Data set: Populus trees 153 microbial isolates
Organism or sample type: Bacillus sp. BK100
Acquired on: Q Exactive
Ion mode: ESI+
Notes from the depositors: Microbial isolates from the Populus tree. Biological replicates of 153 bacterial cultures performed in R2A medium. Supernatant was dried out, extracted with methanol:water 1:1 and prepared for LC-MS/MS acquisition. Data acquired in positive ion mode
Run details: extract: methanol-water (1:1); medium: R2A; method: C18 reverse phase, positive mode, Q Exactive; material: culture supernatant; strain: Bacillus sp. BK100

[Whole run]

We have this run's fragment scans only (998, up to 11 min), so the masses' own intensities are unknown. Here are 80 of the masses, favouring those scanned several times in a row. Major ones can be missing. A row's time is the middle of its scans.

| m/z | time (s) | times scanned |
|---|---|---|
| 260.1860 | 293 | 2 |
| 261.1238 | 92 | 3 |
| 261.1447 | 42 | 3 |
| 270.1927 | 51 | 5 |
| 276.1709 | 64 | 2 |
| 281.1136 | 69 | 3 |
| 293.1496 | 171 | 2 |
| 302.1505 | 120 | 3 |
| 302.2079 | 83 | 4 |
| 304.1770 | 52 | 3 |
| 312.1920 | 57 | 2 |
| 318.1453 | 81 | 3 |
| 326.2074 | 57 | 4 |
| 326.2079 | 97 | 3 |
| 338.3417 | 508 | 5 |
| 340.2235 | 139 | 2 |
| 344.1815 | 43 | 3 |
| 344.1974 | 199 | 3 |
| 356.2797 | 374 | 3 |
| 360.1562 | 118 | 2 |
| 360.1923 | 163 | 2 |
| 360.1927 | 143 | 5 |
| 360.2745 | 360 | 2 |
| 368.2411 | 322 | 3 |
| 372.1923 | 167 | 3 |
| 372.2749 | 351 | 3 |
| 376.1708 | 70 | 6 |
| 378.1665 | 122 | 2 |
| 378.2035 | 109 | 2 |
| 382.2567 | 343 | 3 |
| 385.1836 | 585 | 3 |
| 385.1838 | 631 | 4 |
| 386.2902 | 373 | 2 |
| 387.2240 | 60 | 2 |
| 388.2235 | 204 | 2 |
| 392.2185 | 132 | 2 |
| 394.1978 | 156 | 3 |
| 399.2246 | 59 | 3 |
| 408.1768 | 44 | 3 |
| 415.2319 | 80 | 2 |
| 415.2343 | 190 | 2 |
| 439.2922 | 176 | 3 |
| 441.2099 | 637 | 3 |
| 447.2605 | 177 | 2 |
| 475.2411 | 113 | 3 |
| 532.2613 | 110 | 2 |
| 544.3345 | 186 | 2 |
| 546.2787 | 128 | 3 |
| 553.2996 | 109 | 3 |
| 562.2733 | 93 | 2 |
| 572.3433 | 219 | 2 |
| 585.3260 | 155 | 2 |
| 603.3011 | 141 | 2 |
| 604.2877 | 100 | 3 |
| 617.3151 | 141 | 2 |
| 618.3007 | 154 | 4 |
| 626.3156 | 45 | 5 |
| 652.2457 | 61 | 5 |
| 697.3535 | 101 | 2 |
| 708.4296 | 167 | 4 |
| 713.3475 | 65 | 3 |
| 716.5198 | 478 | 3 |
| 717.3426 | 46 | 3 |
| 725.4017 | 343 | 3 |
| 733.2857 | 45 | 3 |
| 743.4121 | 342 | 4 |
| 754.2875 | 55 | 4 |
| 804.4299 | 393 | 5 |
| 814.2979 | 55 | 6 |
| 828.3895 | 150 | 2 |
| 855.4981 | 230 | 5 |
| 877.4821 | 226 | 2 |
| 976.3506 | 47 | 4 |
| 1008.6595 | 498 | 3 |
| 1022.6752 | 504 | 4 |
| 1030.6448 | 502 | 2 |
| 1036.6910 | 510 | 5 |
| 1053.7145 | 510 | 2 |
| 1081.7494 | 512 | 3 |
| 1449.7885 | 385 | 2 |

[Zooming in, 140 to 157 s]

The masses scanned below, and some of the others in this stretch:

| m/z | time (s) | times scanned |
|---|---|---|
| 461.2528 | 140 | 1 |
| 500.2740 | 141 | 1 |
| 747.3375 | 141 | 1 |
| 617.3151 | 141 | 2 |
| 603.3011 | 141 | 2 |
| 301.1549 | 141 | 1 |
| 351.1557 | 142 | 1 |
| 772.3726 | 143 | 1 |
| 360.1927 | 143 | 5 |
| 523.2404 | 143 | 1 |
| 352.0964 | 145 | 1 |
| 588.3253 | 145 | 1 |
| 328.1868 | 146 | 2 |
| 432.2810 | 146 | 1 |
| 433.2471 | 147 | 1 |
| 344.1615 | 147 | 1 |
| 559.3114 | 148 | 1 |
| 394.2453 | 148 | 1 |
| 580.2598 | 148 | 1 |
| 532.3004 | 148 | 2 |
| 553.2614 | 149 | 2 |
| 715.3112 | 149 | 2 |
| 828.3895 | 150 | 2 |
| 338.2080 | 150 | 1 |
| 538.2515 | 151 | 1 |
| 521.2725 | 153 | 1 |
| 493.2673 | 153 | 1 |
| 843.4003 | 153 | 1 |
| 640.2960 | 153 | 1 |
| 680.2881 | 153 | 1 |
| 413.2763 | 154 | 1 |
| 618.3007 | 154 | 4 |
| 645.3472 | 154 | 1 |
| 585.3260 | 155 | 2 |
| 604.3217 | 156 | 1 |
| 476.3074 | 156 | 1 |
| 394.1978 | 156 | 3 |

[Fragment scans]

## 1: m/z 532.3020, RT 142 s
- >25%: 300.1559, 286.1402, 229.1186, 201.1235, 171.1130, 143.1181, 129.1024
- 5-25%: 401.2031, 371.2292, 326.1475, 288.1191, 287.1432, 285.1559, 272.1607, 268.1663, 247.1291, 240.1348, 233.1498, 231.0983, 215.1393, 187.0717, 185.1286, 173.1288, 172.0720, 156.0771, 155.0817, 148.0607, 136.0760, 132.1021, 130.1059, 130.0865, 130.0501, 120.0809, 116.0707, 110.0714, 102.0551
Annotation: Tentative composition C28H42N3O7+.
Assigned peaks: 326.1475 C15H22N2O6+• | 300.1559 C13H22N3O5+ | 288.1191 C11H18N3O6+ | 286.1402 C12H20N3O5+ | 272.1607 C12H22N3O4+ | 268.1663 C13H22N3O3+ | 247.1291 C10H19N2O5+ | 240.1348 C11H18N3O3+ | 233.1498 C10H21N2O4+ | 231.0983 C9H15N2O5+ | 229.1186 C10H17N2O4+ | 215.1393 C10H19N2O3+ | 201.1235 C9H17N2O3+ | 187.0717 C7H11N2O4+ | 185.1286 C9H17N2O2+ | 173.1288 C8H17N2O2+ | 172.0720 C6H10N3O3+ | 171.1130 C8H15N2O2+ | 156.0771 C6H10N3O2+ | 155.0817 C7H11N2O2+ | 148.0607 C5H10NO4+ | 143.1181 C7H15N2O+ | 136.0760 C8H10NO+ | 132.1021 C6H14NO2+ | 130.0865 C6H12NO2+ | 130.0501 C5H8NO3+ | 116.0707 C5H10NO2+ | 110.0714 C5H8N3+ | 102.0551 C4H8NO2+

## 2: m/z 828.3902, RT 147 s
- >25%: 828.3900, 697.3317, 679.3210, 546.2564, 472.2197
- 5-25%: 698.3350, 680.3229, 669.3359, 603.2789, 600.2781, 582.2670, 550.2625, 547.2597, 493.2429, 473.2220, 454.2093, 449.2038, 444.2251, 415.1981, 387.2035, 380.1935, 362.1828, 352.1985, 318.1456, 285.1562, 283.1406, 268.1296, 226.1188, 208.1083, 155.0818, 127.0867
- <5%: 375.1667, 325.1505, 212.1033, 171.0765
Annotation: Ion C38H54N9O12+, likely [M+H]+ of C38H53N9O12; structure open.
Assigned peaks: 828.3900 C38H54N9O12+ precursor | 493.2429 C26H37O9+ | 375.1667 C18H23N4O5+ | 362.1828 C17H24N5O4+ | 352.1985 C16H26N5O4+ | 285.1562 C12H21N4O4+ | 283.1406 C12H19N4O4+ | 268.1296 C12H18N3O4+ | 226.1188 C10H16N3O3+ | 212.1033 C9H14N3O3+ | 208.1083 C10H14N3O2+ | 171.0765 C7H11N2O3+ | 155.0818 C7H11N2O2+ | 127.0867 C6H11N2O+

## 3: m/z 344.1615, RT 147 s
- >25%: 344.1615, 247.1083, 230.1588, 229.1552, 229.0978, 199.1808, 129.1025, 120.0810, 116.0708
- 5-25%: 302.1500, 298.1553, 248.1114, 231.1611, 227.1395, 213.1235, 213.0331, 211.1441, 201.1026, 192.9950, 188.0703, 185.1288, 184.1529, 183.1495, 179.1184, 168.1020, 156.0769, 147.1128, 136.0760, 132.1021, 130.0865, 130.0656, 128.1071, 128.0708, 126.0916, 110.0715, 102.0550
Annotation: Ion C18H22N3O4+, likely [M+H]+ of C18H21N3O4; structure open. A better scan would help confirm this.
Assigned peaks: 344.1615 C18H22N3O4+ precursor | 302.1500 C16H20N3O3+ loss of C2H2O | 298.1553 C17H20N3O2+ loss of CH2O2 | 247.1083 C13H15N2O3+ loss of C5H7NO | 229.0978 C13H13N2O2+ loss of C5H9NO2 | 213.1235 C10H17N2O3+ loss of C8H5NO | 201.1026 C12H13N2O+ loss of C6H9NO3 | 188.0703 C11H10NO2+ loss of C7H12N2O2 | 185.1288 C9H17N2O2+ loss of C9H5NO2 | 179.1184 C10H15N2O+ loss of C8H7NO3 | 168.1020 C9H14NO2+ loss of C9H8N2O2 | 156.0769 C6H10N3O2+ loss of C12H12O2 | 147.1128 C6H15N2O2+ loss of C12H7NO2 | 136.0760 C8H10NO+ | 132.1021 C6H14NO2+ | 130.0865 C6H12NO2+ | 130.0656 C9H8N+ | 128.1071 C7H14NO+ | 128.0708 C6H10NO2+ | 126.0916 C7H12NO+ | 116.0708 C5H10NO2+ | 110.0715 C5H8N3+ | 102.0550 C4H8NO2+

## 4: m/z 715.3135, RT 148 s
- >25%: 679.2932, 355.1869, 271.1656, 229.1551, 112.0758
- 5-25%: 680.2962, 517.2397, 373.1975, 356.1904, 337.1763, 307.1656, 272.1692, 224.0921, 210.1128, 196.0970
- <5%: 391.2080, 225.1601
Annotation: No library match. No confident formula. Neutral losses: 2 H2O to 679.2932. Fragments with one fitting formula: 112.0758 C6H10NO+.

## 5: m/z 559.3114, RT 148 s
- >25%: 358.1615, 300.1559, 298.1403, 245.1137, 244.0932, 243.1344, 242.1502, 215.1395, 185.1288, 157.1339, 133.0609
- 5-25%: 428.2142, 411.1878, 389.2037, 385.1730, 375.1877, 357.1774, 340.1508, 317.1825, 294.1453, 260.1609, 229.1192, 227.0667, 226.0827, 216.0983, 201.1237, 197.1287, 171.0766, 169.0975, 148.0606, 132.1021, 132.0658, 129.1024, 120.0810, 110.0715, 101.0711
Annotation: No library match. No confident formula. Fragments with one fitting formula: 171.0766 C7H11N2O3+, 169.0975 C8H13N2O2+, 157.1339 C8H17N2O+, 148.0606 C5H10NO4+, 132.1021 C6H14NO2+, 132.0658 C5H10NO3+, 110.0715 C5H8N3+, 101.0711 C4H9N2O+.

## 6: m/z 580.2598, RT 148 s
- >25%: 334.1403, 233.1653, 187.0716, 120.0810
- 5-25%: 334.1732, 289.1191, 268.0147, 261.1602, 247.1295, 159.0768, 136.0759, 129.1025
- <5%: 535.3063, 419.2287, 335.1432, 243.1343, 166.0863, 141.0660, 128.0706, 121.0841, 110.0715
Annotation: Tentative composition C30H38N5O5S+.
Assigned peaks: 419.2287 C21H31N4O5+ loss of C9H7NS | 334.1403 C16H20N3O5+ | 289.1191 C15H17N2O4+ | 261.1602 C15H21N2O2+ | 247.1295 C10H19N2O5+ | 243.1343 C11H19N2O4+ | 233.1653 C14H21N2O+ | 187.0716 C7H11N2O4+ | 166.0863 C9H12NO2+ | 159.0768 C6H11N2O3+ | 141.0660 C6H9N2O2+ | 136.0759 C8H10NO+ | 128.0706 C6H10NO2+ | 110.0715 C5H8N3+

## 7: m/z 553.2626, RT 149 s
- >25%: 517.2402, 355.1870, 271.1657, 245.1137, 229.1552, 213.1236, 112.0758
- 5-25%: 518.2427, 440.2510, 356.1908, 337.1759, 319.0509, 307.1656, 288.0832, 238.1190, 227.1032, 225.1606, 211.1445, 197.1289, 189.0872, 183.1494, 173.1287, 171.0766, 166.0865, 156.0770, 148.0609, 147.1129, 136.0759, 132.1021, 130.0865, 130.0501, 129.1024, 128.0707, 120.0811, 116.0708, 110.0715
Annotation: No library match. Candidate ion formulas, none certain: C24H37N6O9+, score 0.29. Fragments with one fitting formula: 173.1287 C8H17N2O2+, 171.0766 C7H11N2O3+, 166.0865 C9H12NO2+, 156.0770 C6H10N3O2+, 148.0609 C5H10NO4+, 147.1129 C6H15N2O2+, 136.0759 C8H10NO+, 132.1021 C6H14NO2+, 130.0865 C6H12NO2+, 130.0501 C5H8NO3+, 128.0707 C6H10NO2+, 116.0708 C5H10NO2+, 112.0758 C6H10NO+, 110.0715 C5H8N3+.

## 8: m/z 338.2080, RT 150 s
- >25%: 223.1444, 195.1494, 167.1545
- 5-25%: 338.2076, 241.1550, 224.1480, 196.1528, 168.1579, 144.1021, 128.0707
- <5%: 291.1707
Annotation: Ion C17H28N3O4+, likely [M+H]+ of C17H27N3O4; structure open.
Assigned peaks: 338.2076 C17H28N3O4+ precursor | 291.1707 C16H23N2O3+ loss of CH5NO | 241.1550 C12H21N2O3+ loss of C5H7NO | 223.1444 C12H19N2O2+ loss of C5H9NO2 | 195.1494 C11H19N2O+ loss of C6H9NO3 | 167.1545 C10H19N2+ loss of C7H9NO4 | 144.1021 C7H14NO2+ loss of C10H14N2O2 | 128.0707 C6H10NO2+

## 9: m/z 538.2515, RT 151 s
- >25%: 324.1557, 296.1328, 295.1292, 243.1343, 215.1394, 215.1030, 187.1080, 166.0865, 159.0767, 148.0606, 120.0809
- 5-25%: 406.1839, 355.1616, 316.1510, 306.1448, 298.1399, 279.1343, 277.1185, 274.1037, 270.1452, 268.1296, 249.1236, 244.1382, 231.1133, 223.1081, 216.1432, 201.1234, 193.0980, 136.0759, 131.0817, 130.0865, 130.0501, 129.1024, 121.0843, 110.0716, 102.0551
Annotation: Ion C24H36N5O9+, likely [M+H]+ of C24H35N5O9; structure open.
Assigned peaks: 406.1839 C19H26N4O6+• | 355.1616 C15H23N4O6+ loss of C9H13NO3 | 324.1557 C15H22N3O5+ | 316.1510 C13H22N3O6+ | 306.1448 C15H20N3O4+ | 295.1292 C14H19N2O5+ | 279.1343 C14H19N2O4+ | 277.1185 C14H17N2O4+ | 274.1037 C10H16N3O6+ | 270.1452 C12H20N3O4+ | 268.1296 C12H18N3O4+ | 249.1236 C13H17N2O3+ | 243.1343 C11H19N2O4+ | 231.1133 C13H15N2O2+ | 223.1081 C11H15N2O3+ | 215.1394 C10H19N2O3+ | 215.1030 C9H15N2O4+ | 201.1234 C9H17N2O3+ | 193.0980 C10H13N2O2+ | 187.1080 C8H15N2O3+ | 166.0865 C9H12NO2+ | 159.0767 C6H11N2O3+ | 148.0606 C5H10NO4+ | 136.0759 C8H10NO+ | 131.0817 C5H11N2O2+ | 130.0865 C6H12NO2+ | 130.0501 C5H8NO3+ | 110.0716 C5H8N3+ | 102.0551 C4H8NO2+

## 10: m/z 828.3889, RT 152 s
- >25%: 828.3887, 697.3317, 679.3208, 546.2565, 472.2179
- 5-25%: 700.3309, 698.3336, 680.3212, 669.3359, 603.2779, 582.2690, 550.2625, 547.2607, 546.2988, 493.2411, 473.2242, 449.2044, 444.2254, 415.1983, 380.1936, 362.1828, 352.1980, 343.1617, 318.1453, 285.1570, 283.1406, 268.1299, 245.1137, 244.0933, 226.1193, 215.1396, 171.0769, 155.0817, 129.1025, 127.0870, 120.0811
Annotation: Ion C38H54N9O12+, likely [M+H]+ of C38H53N9O12; structure open.
Assigned peaks: 828.3887 C38H54N9O12+ precursor | 700.3309 C33H46N7O10+ loss of C5H8N2O2 | 603.2779 C28H39N6O9+ | 472.2179 C22H34NO10+ | 362.1828 C17H24N5O4+ | 343.1617 C14H23N4O6+ | 318.1453 C16H20N3O4+ | 283.1406 C12H19N4O4+ | 245.1137 C10H17N2O5+ | 244.0933 C9H14N3O5+ | 226.1193 C10H16N3O3+ | 215.1396 C10H19N2O3+ | 171.0769 C7H11N2O3+ | 155.0817 C7H11N2O2+ | 127.0870 C6H11N2O+

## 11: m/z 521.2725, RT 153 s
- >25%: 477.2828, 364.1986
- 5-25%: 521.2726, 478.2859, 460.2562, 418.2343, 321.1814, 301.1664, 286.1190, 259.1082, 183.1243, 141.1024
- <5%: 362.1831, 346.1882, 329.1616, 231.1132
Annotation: Tentative composition C24H37N6O7+.
Assigned peaks: 521.2726 C24H37N6O7+ precursor | 477.2828 C23H37N6O5+ loss of CO2 | 460.2562 C23H34N5O5+ loss of CH3NO2 | 418.2343 C22H32N3O5+ loss of C2H5N3O2 | 364.1986 C17H26N5O4+ loss of C7H11NO3 | 362.1831 C17H24N5O4+ loss of C7H13NO3 | 346.1882 C17H24N5O3+ loss of C7H13NO4 | 329.1616 C17H21N4O3+ loss of C7H16N2O4 | 321.1814 C17H25N2O4+ | 301.1664 C16H21N4O2+ | 286.1190 C15H16N3O3+ | 259.1082 C14H15N2O3+ | 231.1132 C13H15N2O2+ | 183.1243 C8H15N4O+ | 141.1024 C7H13N2O+

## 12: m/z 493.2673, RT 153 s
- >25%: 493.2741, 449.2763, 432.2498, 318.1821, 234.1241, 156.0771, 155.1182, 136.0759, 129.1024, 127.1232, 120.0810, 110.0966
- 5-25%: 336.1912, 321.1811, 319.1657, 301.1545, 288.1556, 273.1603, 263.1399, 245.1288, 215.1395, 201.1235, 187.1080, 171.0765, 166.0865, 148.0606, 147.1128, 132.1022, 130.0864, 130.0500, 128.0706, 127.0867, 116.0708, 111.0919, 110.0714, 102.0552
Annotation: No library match. No confident formula. Fragments with one fitting formula: 171.0765 C7H11N2O3+, 166.0865 C9H12NO2+, 156.0771 C6H10N3O2+, 155.1182 C8H15N2O+, 148.0606 C5H10NO4+, 147.1128 C6H15N2O2+, 136.0759 C8H10NO+, 132.1022 C6H14NO2+, 130.0864 C6H12NO2+, 130.0500 C5H8NO3+, 128.0706 C6H10NO2+, 127.1232 C7H15N2+, 127.0867 C6H11N2O+, 116.0708 C5H10NO2+, 111.0919 C6H11N2+, 110.0966 C7H12N+, 110.0714 C5H8N3+, 102.0552 C4H8NO2+. Possible markers: 136.0759 (tyrosine immonium), 110.0714 (histidine immonium).

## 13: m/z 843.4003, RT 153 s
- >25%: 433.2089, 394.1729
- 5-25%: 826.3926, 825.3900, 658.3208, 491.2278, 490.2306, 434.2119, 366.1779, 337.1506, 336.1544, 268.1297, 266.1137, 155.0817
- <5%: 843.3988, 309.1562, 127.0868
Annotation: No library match. No confident formula. Neutral losses: H2O to 825.3900. Fragments with one fitting formula: 155.0817 C7H11N2O2+.

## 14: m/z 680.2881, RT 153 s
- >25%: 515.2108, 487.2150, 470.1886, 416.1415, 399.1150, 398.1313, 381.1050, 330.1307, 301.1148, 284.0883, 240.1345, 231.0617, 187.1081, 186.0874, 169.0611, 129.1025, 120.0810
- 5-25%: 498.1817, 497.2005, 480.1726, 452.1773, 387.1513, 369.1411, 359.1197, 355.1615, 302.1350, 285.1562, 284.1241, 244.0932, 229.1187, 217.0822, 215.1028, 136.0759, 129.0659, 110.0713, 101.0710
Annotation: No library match. No confident formula. Fragments with one fitting formula: 169.0611 C7H9N2O3+, 136.0759 C8H10NO+, 129.0659 C5H9N2O2+, 110.0713 C5H8N3+, 101.0710 C4H9N2O+. Possible markers: 136.0759 (tyrosine immonium), 110.0713 (histidine immonium).

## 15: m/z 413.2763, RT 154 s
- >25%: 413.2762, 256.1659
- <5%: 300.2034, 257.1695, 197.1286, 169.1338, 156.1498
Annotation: Tentative composition C20H37N4O5+.
Chance of each structure for C20H36N4O5 [M+H]+: CC(C)C(NC(=O)C(NC(=O)C(NC(=O)C1CCCN1)C(C)C)C(C)C)C(=O)O (in silico) 0.10 | not listed 0.90
Assigned peaks: 413.2762 C20H37N4O5+ precursor | 256.1659 C12H22N3O3+ loss of C8H15NO2 | 197.1286 C10H17N2O2+ | 169.1338 C9H17N2O+ | 156.1498 C8H18N3+

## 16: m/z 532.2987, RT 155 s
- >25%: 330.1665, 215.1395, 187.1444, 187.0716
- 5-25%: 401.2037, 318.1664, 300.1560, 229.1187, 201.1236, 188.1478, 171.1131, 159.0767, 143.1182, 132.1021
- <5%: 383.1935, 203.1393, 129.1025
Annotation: Ion C23H42N5O9+, likely [M+H]+ of C23H41N5O9; structure open.
Assigned peaks: 401.2037 C17H29N4O7+ loss of C6H13NO2 | 383.1935 C17H27N4O6+ loss of C6H15NO3 | 330.1665 C14H24N3O6+ | 318.1664 C13H24N3O6+ | 300.1560 C13H22N3O5+ | 229.1187 C10H17N2O4+ | 215.1395 C10H19N2O3+ | 203.1393 C9H19N2O3+ | 201.1236 C9H17N2O3+ | 187.1444 C9H19N2O2+ | 187.0716 C7H11N2O4+ | 171.1131 C8H15N2O2+ | 159.0767 C6H11N2O3+ | 143.1182 C7H15N2O+ | 132.1021 C6H14NO2+

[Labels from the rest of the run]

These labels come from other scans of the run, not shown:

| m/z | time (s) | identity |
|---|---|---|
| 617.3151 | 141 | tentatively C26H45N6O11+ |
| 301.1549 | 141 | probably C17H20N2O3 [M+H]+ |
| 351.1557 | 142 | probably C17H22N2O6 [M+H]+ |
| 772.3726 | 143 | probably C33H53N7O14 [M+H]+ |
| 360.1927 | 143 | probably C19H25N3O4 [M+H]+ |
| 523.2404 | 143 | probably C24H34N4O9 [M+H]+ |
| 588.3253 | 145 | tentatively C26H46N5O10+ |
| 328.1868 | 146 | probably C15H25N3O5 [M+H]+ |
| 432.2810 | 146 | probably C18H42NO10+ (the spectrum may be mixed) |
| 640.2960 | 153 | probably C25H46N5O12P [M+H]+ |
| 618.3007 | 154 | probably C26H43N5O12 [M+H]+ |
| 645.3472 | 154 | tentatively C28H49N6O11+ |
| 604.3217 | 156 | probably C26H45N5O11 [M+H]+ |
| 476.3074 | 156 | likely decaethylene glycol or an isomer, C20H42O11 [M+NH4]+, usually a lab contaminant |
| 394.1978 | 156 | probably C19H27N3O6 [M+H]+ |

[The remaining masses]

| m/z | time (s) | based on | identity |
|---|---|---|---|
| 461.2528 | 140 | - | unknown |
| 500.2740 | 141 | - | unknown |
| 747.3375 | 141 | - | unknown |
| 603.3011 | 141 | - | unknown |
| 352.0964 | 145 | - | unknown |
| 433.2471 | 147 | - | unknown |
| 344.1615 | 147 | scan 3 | probably C18H21N3O4 [M+H]+ |
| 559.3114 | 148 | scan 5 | unknown |
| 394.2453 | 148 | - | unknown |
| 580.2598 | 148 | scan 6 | tentatively C30H38N5O5S+ |
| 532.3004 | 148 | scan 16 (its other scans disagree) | probably C23H41N5O9 [M+H]+ |
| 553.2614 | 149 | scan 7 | unknown |
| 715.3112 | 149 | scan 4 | unknown |
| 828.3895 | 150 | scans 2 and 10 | probably C38H53N9O12 [M+H]+ |
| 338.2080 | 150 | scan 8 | probably C17H27N3O4 [M+H]+ |
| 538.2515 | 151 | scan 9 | probably C24H35N5O9 [M+H]+ |
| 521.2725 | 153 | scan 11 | tentatively C24H37N6O7+ |
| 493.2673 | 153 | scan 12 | unknown |
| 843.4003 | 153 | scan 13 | unknown |
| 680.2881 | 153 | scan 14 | unknown |
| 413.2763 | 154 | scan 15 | tentatively C20H37N4O5+ |
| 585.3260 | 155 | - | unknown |